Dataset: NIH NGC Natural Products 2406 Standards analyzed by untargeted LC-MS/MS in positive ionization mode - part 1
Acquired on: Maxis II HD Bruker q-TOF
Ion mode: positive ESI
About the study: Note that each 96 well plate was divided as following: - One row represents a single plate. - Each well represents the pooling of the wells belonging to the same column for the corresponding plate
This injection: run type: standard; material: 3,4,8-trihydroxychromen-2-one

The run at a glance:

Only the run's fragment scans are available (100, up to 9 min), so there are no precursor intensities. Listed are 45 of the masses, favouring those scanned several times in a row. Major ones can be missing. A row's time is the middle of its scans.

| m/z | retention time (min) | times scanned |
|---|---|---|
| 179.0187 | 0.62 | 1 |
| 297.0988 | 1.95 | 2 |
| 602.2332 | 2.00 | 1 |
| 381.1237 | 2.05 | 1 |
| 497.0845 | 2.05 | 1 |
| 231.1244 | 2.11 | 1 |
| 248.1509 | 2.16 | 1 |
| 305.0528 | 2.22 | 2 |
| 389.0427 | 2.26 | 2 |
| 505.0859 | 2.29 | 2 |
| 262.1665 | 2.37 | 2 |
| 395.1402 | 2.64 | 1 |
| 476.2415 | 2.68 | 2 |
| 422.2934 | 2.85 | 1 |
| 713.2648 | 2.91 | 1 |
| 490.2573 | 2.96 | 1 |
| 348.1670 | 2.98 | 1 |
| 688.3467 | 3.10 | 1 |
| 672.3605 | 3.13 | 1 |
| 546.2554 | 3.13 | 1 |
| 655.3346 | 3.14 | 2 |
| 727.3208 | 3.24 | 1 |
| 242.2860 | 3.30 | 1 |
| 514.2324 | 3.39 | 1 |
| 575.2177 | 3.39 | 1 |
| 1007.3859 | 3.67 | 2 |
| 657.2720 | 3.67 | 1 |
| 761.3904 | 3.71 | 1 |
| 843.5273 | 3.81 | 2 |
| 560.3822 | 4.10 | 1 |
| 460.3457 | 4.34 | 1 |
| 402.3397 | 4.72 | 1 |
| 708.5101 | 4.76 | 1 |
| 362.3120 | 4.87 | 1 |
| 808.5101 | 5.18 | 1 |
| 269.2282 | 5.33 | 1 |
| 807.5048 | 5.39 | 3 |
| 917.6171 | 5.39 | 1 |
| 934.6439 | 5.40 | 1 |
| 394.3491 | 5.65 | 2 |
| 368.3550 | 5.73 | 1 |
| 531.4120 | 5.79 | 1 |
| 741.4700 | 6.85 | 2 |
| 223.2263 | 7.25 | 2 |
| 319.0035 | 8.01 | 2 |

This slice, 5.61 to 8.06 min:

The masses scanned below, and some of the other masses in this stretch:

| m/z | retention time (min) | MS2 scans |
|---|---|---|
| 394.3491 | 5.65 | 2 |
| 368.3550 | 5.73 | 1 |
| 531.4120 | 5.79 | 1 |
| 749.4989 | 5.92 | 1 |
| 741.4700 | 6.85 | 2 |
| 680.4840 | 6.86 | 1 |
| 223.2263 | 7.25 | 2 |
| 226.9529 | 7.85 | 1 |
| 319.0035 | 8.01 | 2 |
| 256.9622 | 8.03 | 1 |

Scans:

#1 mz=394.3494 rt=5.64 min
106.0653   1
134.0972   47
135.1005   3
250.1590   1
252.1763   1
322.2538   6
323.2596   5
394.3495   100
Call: [M+H]+ of C28H43N, probably DODPA, CC(C)(C)CC(C)(C)c1ccc(Nc2ccc(C(C)(C)CC(C)(C)C)cc2)cc1. Likely class: Benzene and substituted derivatives.
Peak formulas, by exact mass:
  m/z 134.0972 C9H12N+
  m/z 322.2538 C23H32N+ (loss of C5H12)
  m/z 394.3495 C28H44N+ precursor
Ranked candidates for C28H43N [M+H]+:
  DODPA, CC(C)(C)CC(C)(C)c1ccc(Nc2ccc(C(C)(C)CC(C)(C)C)cc2)cc1: 0.70
  CCCCCC(C)(C)c1ccc(Nc2ccc(C(C)(C)CCCCC)cc2)cc1: 0.12
  CCC(C)(C)C(C)(C)c1ccc(Nc2ccc(C(C)(C)C(C)(C)CC)cc2)cc1: 0.04
  none of these: 0.14

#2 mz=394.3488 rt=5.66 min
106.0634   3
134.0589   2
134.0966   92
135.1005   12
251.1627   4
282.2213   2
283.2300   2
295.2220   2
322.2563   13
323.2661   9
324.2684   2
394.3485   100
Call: Tentatively DODPA, CC(C)(C)CC(C)(C)c1ccc(Nc2ccc(C(C)(C)CC(C)(C)C)cc2)cc1 (C28H43N, [M+H]+). Likely class: Benzene and substituted derivatives.
Peak formulas, by exact mass:
  m/z 134.0966 C9H12N+
  m/z 322.2563 C23H32N+ (loss of C5H12)
  m/z 394.3485 C28H44N+ precursor
Ranked candidates for C28H43N [M+H]+:
  DODPA, CC(C)(C)CC(C)(C)c1ccc(Nc2ccc(C(C)(C)CC(C)(C)C)cc2)cc1: 0.69
  CCCCCC(C)(C)c1ccc(Nc2ccc(C(C)(C)CCCCC)cc2)cc1: 0.12
  CCC(C)(C)C(C)(C)c1ccc(Nc2ccc(C(C)(C)C(C)(C)CC)cc2)cc1: 0.04
  none of these: 0.15

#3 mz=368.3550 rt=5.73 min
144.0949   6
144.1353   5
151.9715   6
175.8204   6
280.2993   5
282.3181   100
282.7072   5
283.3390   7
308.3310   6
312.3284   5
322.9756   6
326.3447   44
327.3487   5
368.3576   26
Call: C23H46NO2+; most likely C23H45NO2 as [M+H]+. No structure assigned.
Peak formulas, by exact mass:
  m/z 280.2993 C19H38N+ (loss of C4H8O2)
  m/z 282.3181 C19H40N+ (loss of C4H6O2)
  m/z 283.3390 C20H43+ (loss of C3H3NO2)
  m/z 308.3310 C21H42N+ (loss of C2H4O2)
  m/z 312.3284 C20H42NO+ (loss of C3H4O)
  m/z 326.3447 C21H44NO+ (loss of C2H2O)

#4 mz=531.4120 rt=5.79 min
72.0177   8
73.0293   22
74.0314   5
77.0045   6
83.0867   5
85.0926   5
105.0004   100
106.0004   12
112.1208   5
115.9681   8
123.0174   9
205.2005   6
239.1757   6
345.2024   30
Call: Tentative composition C30H59O5S+.
Peak formulas, by exact mass:
  m/z 73.0293 C3H5O2+
  m/z 77.0045 C2H5OS+
  m/z 83.0867 C6H11+
  m/z 105.0004 C3H5O2S+
Ranked candidates for C30H58O5S [M+H]+:
  Didodecyl 3,3'-sulphinylbispropionate, CCCCCCCCCCCCOC(=O)CC[S+]([O-])CCC(=O)OCCCCCCCCCCCC: 0.19
  CCCCCCCCCCCCOC(=O)CCSCCC(=O)OCCCCCCC(O)CCCCC: 0.04
  none of these: 0.77

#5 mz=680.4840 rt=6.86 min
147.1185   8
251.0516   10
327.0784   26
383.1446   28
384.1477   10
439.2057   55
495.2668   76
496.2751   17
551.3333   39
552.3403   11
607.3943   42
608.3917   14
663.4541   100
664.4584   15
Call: [M+NH4]+ of C42H63O4P, probably Tris(2,4-di-tert-butylphenyl)phosphate, CC(C)(C)c1ccc(OP(=O)(Oc2ccc(C(C)(C)C)cc2C(C)(C)C)Oc2ccc(C(C)(C)C)cc2C(C)(C)C)c(C(C)(C)C)c1. Likely class: Organic phosphoric acids and derivatives.
Peak formulas, by exact mass:
  m/z 147.1185 C11H15+
  m/z 383.1446 C22H24O4P+
  m/z 439.2057 C26H32O4P+
  m/z 495.2668 C30H40O4P+ (loss of C12H27N)
  m/z 551.3333 C34H48O4P+ (loss of C8H19N)
  m/z 607.3943 C38H56O4P+ (loss of C4H11N)
  m/z 608.3917 C37H55NO4P+ (loss of C5H12)
  m/z 663.4541 C42H64O4P+ (loss of NH3)
Ranked candidates for C42H63O4P [M+NH4]+:
  Tris(2,4-di-tert-butylphenyl)phosphate, CC(C)(C)c1ccc(OP(=O)(Oc2ccc(C(C)(C)C)cc2C(C)(C)C)Oc2ccc(C(C)(C)C)cc2C(C)(C)C)c(C(C)(C)C)c1: 0.84
  none of these: 0.16

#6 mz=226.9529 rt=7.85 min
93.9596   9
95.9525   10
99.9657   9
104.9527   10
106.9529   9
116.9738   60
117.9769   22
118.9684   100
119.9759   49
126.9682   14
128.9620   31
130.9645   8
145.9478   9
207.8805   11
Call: Likely salt cluster ion. A better scan would help confirm this.

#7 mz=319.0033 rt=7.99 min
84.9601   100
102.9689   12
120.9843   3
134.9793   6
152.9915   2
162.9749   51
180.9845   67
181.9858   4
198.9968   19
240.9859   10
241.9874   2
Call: Likely inorganic or metal-containing ion.

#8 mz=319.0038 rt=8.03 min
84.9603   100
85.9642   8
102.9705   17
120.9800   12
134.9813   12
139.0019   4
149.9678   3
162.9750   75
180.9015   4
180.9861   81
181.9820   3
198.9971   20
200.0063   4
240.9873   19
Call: Likely inorganic or metal-containing ion.

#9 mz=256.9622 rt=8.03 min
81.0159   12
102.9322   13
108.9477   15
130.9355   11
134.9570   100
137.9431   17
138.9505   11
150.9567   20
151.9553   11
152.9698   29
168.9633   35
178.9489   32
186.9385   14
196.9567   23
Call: Likely inorganic or metal-containing ion.

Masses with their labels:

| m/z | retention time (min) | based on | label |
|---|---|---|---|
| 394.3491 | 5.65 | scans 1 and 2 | likely DODPA, C28H43N [M+H]+, usually a lab contaminant |
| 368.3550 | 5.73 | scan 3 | probably C23H45NO2 [M+H]+ |
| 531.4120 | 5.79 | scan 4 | tentatively C30H59O5S+ |
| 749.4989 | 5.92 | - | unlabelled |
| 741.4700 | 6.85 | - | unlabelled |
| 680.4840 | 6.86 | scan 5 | likely Tris(2,4-di-tert-butylphenyl)phosphate, C42H63O4P [M+NH4]+, usually a lab contaminant |
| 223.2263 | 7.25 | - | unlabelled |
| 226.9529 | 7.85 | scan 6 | probably a salt cluster ion |
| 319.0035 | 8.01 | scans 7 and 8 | probably an inorganic or metal-containing ion |
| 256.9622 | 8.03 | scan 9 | probably an inorganic or metal-containing ion |